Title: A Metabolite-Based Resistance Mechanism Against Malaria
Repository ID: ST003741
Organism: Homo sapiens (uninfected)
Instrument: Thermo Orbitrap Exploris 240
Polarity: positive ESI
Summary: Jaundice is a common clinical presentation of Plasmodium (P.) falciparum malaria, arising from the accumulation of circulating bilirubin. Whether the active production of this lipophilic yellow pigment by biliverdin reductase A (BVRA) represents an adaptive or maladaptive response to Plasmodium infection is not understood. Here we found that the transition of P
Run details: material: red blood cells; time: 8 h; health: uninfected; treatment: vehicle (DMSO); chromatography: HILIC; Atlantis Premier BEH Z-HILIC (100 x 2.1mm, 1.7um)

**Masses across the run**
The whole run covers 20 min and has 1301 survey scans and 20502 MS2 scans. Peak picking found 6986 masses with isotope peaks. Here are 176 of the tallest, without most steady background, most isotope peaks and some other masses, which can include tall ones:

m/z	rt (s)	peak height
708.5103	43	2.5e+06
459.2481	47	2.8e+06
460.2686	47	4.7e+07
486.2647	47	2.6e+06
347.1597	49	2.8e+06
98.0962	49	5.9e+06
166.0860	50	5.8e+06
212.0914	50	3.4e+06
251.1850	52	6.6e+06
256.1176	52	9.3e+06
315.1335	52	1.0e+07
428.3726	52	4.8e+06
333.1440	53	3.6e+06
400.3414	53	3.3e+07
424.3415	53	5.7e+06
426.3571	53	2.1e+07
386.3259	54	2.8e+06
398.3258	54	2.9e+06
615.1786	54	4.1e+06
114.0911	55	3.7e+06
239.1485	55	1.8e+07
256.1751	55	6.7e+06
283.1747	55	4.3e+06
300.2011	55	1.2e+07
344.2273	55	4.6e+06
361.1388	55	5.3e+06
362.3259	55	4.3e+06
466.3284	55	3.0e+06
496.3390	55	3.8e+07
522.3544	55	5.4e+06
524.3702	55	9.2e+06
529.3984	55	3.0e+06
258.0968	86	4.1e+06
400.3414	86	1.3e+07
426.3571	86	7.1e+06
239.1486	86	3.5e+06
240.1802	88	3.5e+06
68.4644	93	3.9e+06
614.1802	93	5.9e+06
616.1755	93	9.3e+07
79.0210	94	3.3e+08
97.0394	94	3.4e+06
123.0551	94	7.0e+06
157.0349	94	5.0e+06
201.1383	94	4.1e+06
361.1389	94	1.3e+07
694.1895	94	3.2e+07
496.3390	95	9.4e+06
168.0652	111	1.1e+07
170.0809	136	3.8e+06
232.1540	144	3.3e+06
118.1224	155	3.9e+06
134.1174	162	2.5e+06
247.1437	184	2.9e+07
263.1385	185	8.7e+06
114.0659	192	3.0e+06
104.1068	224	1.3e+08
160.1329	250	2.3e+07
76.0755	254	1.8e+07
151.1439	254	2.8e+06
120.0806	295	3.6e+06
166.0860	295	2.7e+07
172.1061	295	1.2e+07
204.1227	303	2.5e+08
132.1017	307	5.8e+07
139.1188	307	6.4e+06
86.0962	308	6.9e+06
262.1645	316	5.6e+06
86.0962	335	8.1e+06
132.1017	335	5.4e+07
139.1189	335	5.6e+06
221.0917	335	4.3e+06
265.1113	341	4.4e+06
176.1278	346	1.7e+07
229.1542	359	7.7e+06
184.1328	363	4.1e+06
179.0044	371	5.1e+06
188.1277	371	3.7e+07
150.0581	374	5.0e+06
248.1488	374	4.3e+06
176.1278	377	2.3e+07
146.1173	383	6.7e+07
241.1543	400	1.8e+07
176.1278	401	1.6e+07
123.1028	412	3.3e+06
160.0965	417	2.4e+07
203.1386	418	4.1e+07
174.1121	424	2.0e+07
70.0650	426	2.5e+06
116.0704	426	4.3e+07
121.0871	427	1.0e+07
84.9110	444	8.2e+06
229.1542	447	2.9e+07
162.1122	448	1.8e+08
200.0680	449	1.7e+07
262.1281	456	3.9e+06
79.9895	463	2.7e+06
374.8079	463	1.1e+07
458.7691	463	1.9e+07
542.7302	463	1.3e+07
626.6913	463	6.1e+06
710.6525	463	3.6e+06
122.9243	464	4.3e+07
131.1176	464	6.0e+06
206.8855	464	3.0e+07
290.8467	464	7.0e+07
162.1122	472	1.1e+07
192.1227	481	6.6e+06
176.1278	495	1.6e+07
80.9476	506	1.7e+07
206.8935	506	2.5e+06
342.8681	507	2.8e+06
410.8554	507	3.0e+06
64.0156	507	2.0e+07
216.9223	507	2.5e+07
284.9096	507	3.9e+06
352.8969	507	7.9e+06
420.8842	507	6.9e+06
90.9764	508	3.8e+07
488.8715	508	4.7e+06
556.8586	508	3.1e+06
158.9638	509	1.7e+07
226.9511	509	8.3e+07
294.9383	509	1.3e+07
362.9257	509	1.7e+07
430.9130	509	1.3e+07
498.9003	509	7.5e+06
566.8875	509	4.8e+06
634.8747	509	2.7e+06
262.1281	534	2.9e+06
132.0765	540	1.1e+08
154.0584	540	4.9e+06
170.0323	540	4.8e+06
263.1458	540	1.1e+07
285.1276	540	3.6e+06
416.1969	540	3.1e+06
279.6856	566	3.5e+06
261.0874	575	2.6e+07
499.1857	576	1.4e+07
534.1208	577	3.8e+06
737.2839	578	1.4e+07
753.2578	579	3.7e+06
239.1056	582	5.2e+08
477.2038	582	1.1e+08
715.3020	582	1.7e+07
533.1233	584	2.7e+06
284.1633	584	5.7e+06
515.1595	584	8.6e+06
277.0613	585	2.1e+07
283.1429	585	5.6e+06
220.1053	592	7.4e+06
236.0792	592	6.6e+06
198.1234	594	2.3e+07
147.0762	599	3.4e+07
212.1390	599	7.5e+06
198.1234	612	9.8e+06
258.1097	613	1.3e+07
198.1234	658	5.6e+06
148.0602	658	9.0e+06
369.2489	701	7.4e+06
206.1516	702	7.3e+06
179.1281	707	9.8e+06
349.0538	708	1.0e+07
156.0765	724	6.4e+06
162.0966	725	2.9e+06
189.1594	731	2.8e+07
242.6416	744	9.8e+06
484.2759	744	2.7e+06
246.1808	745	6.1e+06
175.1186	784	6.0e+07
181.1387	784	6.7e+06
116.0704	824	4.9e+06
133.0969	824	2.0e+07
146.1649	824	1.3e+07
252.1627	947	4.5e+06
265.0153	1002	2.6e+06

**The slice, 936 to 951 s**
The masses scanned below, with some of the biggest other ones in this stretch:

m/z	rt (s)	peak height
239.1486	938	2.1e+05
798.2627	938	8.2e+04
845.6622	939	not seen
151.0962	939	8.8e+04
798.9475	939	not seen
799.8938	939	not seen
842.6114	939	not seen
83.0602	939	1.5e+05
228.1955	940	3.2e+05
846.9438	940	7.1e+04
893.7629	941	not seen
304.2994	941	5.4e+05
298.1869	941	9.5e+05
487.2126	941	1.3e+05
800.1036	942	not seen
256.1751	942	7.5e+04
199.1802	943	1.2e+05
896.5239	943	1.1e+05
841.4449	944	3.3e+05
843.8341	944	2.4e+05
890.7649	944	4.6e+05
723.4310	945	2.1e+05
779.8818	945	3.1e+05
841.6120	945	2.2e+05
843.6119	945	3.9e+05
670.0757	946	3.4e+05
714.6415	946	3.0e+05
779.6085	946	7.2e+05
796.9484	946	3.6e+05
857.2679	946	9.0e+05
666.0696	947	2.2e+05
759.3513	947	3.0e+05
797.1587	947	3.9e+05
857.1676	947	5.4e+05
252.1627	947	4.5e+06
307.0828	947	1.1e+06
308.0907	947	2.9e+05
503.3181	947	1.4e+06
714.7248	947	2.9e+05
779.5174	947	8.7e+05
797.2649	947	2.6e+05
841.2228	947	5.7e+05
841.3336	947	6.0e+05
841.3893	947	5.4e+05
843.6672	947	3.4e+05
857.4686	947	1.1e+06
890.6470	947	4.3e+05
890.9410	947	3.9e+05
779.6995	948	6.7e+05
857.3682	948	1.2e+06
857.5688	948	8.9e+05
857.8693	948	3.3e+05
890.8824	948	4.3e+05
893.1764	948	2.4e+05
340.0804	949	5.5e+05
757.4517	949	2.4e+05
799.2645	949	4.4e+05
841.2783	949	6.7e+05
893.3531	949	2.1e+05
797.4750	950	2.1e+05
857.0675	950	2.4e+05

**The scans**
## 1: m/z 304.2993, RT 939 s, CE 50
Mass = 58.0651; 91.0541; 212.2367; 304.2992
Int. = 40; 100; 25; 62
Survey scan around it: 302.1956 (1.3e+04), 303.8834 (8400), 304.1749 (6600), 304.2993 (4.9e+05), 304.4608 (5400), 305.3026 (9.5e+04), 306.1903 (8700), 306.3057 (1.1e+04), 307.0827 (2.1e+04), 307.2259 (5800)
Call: [M]+ of C21H38N: Benzododecinium, CCCCCCCCCCCC[N+](C)(C)Cc1ccccc1, or an isomer much like it. Likely class: Benzene and substituted derivatives.
Assigned peaks: 58.0651 C3H8N+; 91.0541 C7H7+; 212.2367 C14H30N+; 304.2992 C21H38N+ (precursor)

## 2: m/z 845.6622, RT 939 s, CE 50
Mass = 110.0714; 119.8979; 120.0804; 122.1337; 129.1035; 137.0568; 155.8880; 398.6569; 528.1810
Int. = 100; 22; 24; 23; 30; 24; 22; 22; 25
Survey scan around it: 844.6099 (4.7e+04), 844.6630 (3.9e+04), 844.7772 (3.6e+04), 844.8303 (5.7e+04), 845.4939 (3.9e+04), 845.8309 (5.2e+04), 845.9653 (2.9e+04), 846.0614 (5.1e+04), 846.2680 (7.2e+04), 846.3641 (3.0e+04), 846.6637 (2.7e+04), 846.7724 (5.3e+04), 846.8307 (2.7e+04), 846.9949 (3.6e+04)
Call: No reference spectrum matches. Formula: undetermined.

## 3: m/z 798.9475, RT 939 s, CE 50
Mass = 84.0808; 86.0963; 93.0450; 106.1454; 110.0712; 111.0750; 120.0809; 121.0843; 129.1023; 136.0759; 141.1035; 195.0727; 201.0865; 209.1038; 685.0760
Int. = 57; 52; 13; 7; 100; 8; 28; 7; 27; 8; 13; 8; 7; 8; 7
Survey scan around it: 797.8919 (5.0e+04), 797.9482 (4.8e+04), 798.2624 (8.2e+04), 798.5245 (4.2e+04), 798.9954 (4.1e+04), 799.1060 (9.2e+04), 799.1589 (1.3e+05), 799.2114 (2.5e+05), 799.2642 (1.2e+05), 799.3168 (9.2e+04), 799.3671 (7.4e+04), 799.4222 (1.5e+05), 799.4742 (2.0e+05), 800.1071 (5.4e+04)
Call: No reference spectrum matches. Formula: undetermined.

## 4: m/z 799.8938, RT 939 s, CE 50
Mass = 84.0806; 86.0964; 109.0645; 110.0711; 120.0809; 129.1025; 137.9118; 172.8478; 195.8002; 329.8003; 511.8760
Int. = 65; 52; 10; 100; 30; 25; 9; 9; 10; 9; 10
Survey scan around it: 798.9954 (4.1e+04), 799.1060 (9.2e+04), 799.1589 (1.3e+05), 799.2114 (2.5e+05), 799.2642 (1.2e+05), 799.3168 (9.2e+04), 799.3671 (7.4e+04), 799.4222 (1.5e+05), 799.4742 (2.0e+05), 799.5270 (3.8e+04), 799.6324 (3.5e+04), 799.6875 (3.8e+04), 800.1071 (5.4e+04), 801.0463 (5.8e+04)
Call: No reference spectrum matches. Formula: undetermined.

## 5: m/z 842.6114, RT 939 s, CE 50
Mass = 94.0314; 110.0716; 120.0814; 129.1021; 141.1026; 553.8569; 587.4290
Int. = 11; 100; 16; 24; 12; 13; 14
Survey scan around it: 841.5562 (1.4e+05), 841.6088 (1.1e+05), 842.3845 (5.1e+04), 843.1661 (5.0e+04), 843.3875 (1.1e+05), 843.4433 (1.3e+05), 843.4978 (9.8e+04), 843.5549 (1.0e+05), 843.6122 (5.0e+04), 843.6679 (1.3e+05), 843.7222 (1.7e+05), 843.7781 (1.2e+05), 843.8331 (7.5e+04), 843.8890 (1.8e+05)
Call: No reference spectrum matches. Formula: undetermined.

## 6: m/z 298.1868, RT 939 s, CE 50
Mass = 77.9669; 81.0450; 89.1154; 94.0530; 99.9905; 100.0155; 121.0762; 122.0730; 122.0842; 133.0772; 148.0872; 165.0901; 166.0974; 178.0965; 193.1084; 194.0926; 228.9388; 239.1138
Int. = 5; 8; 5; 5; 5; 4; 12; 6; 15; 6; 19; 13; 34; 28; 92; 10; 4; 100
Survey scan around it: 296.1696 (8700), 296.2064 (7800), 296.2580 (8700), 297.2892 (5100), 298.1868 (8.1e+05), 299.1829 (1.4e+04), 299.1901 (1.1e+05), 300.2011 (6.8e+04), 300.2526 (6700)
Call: Best ion formula, uncertain: C13H24N5O3+.
Assigned peaks: 81.0450 C4H5N2+; 121.0762 C7H9N2+; 122.0842 C7H10N2+•; 148.0872 C8H10N3+; 165.0901 C10H13O2+; 166.0974 C8H12N3O+; 178.0965 C9H12N3O+; 193.1084 C9H13N4O+; 194.0926 C9H12N3O2+; 239.1138 C10H15N4O3+
Possible structures for C13H24N5O3 [M]+ (probability): Diphthamide, C[N+](C)(C)C(CCc1nc(CC(N)C(=O)O)c[nH]1)C(N)=O, p=0.26; something else, p=0.74

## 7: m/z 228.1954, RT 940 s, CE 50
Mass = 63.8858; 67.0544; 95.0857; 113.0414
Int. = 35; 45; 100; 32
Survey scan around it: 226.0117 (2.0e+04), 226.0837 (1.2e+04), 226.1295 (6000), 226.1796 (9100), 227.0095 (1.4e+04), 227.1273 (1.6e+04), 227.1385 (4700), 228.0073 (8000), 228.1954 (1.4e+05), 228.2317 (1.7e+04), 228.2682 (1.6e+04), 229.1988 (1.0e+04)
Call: Ion formula C13H26NO2+; adduct and structure open.
Assigned peaks: 67.0544 C5H7+; 95.0857 C7H11+

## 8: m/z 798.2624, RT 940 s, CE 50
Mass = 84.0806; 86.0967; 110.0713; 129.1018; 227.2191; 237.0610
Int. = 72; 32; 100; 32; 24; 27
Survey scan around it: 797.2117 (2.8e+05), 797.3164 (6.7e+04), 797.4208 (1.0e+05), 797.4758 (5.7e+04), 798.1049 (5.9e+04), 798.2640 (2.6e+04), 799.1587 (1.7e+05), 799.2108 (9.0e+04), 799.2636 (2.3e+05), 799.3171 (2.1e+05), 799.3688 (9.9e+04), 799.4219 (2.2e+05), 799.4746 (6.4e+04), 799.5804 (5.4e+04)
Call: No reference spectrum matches. Formula: undetermined. The spectrum may be mixed.

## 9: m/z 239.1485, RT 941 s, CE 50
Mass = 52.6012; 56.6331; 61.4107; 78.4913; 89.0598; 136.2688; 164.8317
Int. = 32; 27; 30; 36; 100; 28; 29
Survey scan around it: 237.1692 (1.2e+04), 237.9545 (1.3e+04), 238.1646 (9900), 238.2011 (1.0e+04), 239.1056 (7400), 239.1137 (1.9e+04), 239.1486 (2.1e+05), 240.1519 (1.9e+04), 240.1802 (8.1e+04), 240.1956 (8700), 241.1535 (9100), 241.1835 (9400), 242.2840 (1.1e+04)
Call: Ion formula C10H23O6+; adduct and structure open. A better scan would help confirm this. Much of the strong signal is not assigned to this ion.

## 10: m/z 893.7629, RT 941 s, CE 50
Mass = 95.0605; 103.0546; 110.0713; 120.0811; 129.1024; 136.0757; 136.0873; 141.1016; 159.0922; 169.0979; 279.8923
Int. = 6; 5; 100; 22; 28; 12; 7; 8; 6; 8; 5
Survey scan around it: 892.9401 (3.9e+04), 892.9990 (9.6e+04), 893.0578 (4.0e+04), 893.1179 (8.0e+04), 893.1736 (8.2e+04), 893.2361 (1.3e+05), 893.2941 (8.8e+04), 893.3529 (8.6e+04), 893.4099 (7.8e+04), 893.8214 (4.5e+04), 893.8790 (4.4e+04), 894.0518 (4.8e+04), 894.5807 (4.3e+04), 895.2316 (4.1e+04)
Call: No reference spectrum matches. Formula: undetermined.

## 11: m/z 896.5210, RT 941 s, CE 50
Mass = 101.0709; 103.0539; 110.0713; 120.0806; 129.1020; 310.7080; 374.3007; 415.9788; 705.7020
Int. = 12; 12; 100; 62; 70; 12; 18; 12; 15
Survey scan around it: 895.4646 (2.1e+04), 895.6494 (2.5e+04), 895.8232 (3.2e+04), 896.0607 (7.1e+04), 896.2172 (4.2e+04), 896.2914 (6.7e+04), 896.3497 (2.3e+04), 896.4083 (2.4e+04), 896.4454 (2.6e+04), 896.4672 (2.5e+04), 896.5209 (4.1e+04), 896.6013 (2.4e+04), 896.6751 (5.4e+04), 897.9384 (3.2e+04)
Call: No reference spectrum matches. Formula: undetermined. The spectrum may be mixed.

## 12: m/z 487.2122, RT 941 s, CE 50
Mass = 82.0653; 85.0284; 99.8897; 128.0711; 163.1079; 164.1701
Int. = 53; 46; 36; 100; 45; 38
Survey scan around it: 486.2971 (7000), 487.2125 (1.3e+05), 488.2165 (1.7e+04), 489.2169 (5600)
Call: Tentatively Glucosylgalactosyl hydroxylysine, NCC(CCC(N)C(=O)O)OC1OC(CO)C(O)C(O)C1OC1OC(CO)C(O)C(O)C1O or a related isomer (C18H34N2O13, [M+H]+).
Assigned peaks: 82.0653 C5H8N+; 85.0284 C4H5O2+; 128.0711 C6H10NO2+; 163.1079 C6H15N2O3+
Possible structures for C18H34N2O13 [M+H]+ (probability): Glucosylgalactosyl hydroxylysine, NCC(CCC(N)C(=O)O)OC1OC(CO)C(O)C(O)C1OC1OC(CO)C(O)C(O)C1O, p=0.13; 3''-deamino-3''-hydroxykanamycin X, NC1CC(N)C(OC2OC(CO)C(O)C(O)C2O)C(O)C1OC1OC(CO)C(O)C(O)C1O, p=0.03; something else, p=0.84

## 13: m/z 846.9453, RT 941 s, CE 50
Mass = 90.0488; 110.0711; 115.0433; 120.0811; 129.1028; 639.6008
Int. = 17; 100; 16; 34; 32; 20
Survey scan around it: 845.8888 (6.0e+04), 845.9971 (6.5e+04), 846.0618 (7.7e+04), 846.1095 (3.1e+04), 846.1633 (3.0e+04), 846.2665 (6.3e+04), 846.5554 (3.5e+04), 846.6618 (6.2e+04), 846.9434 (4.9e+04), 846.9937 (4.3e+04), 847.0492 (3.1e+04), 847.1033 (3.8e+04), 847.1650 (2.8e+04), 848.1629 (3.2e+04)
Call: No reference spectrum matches. Formula: undetermined. The spectrum may be mixed.

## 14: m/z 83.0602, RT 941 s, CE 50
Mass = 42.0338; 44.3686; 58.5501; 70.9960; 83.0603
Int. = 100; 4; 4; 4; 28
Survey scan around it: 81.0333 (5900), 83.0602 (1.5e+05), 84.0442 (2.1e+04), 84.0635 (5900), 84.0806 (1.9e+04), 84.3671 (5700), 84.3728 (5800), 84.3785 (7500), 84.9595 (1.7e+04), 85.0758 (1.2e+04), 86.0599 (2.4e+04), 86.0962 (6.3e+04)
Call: Ion formula C4H7N2+; adduct and structure open. A better scan would help confirm this.
Assigned peaks: 42.0338 C2H4N+; 83.0603 C4H7N2+ (precursor)

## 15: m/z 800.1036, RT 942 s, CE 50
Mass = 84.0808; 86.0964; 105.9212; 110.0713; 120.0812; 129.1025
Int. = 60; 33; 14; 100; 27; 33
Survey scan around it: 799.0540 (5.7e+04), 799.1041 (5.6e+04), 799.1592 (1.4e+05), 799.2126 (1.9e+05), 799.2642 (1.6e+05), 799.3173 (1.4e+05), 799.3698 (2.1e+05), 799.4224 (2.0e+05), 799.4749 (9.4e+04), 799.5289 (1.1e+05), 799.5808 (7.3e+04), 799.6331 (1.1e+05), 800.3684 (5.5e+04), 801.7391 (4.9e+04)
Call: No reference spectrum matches. Formula: undetermined.

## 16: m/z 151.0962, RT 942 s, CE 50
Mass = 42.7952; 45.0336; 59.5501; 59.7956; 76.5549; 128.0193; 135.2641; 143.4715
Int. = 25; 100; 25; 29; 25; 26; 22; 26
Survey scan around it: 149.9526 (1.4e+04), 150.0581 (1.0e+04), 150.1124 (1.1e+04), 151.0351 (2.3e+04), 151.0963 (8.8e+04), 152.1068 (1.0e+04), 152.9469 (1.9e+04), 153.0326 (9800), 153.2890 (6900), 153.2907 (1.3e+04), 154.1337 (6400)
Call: Likely formula C6H14O4 ([M+H]+, ion C6H15O4+). Much of the strong signal is not assigned to this ion.

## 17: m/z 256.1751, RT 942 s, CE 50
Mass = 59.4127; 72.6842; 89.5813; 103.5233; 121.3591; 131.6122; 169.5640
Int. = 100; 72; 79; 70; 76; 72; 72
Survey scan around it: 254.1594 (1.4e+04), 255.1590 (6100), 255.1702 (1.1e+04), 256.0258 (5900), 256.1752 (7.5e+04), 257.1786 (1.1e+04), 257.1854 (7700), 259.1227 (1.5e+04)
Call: Best ion formula, uncertain: C10H26NO6+. Another ion of the same compound would help confirm this. Much of the strong signal is not assigned to this ion.

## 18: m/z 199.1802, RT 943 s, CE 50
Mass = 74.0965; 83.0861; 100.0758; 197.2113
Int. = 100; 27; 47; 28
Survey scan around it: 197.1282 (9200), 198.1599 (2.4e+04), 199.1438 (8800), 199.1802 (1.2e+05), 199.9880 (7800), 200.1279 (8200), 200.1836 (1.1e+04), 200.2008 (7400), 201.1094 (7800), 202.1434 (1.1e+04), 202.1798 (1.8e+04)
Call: Likely formula C11H22N2O ([M+H]+, ion C11H23N2O+).
Assigned peaks: 74.0965 C4H12N+; 83.0861 C6H11+; 100.0758 C5H10NO+
Possible structures for C11H22N2O [M+H]+ (probability): 3-cyclohexyl-1,1-diethylurea, CCN(CC)C(=O)NC1CCCCC1, p=0.20; something else, p=0.80

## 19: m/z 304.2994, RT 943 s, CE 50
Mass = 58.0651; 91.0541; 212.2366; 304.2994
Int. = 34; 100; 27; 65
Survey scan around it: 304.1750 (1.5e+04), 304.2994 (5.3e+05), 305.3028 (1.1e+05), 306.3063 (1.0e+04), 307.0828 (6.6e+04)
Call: [M]+ of C21H38N: Benzododecinium, CCCCCCCCCCCC[N+](C)(C)Cc1ccccc1, or an isomer much like it.
Assigned peaks: 58.0651 C3H8N+; 91.0541 C7H7+; 212.2366 C14H30N+; 304.2994 C21H38N+ (precursor)

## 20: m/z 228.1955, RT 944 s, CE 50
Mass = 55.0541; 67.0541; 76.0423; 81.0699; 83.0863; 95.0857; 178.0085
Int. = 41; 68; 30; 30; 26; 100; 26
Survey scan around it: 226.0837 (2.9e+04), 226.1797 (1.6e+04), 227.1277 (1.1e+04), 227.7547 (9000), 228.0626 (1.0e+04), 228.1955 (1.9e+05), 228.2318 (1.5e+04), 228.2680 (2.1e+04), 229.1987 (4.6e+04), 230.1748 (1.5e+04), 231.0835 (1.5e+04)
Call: Ion formula C13H26NO2+; adduct and structure open.
Assigned peaks: 55.0541 C4H7+; 67.0541 C5H7+; 81.0699 C6H9+; 83.0863 C6H11+; 95.0857 C7H11+

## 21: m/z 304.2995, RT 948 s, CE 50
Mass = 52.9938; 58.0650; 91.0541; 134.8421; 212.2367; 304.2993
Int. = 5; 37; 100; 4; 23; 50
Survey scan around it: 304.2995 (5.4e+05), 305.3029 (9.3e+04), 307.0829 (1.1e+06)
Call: Ion formula C21H38N+; adduct and structure open.
Assigned peaks: 58.0650 C3H8N+; 91.0541 C7H7+; 212.2367 C14H30N+; 304.2993 C21H38N+ (precursor)

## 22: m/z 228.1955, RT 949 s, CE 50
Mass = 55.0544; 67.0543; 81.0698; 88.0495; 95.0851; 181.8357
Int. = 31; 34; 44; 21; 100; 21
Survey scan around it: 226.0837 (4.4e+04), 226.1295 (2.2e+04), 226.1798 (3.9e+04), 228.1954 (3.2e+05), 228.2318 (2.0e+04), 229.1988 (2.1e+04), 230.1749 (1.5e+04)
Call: Ion formula C13H26NO2+; adduct and structure open.
Assigned peaks: 55.0544 C4H7+; 67.0543 C5H7+; 81.0698 C6H9+; 95.0851 C7H11+

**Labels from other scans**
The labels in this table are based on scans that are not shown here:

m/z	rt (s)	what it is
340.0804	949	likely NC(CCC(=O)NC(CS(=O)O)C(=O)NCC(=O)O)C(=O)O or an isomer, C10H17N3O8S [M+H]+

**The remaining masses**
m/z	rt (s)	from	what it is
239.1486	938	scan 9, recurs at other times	probably C10H23O6+ (the spectrum may be mixed) (perhaps background, or a peak's tail)
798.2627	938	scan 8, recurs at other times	no label (perhaps background, or a peak's tail)
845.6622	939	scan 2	no label
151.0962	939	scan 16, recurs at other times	probably C6H14O4 [M+H]+ (the spectrum may be mixed) (perhaps background, or a peak's tail)
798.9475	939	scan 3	no label
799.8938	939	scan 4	no label
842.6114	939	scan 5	no label
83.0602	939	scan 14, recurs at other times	probably C4H7N2+ (perhaps background, or a peak's tail)
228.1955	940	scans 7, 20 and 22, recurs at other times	C13H26NO2+ (perhaps background, or a peak's tail)
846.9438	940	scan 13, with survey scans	probably an isotope peak of 846.4468
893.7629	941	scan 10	no label
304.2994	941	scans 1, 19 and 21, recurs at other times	Benzododecinium or an isomer, C21H38N [M]+, usually a lab contaminant (perhaps background, or a peak's tail)
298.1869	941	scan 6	tentatively C13H24N5O3+
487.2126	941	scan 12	tentatively Glucosylgalactosyl hydroxylysine or an isomer, C18H34N2O13 [M+H]+
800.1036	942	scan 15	no label
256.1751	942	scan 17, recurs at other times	tentatively C10H26NO6+ (the spectrum may be mixed) (perhaps background, or a peak's tail)
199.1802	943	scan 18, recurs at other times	probably C11H22N2O [M+H]+ (perhaps background, or a peak's tail)
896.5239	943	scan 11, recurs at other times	no label (perhaps background, or a peak's tail)
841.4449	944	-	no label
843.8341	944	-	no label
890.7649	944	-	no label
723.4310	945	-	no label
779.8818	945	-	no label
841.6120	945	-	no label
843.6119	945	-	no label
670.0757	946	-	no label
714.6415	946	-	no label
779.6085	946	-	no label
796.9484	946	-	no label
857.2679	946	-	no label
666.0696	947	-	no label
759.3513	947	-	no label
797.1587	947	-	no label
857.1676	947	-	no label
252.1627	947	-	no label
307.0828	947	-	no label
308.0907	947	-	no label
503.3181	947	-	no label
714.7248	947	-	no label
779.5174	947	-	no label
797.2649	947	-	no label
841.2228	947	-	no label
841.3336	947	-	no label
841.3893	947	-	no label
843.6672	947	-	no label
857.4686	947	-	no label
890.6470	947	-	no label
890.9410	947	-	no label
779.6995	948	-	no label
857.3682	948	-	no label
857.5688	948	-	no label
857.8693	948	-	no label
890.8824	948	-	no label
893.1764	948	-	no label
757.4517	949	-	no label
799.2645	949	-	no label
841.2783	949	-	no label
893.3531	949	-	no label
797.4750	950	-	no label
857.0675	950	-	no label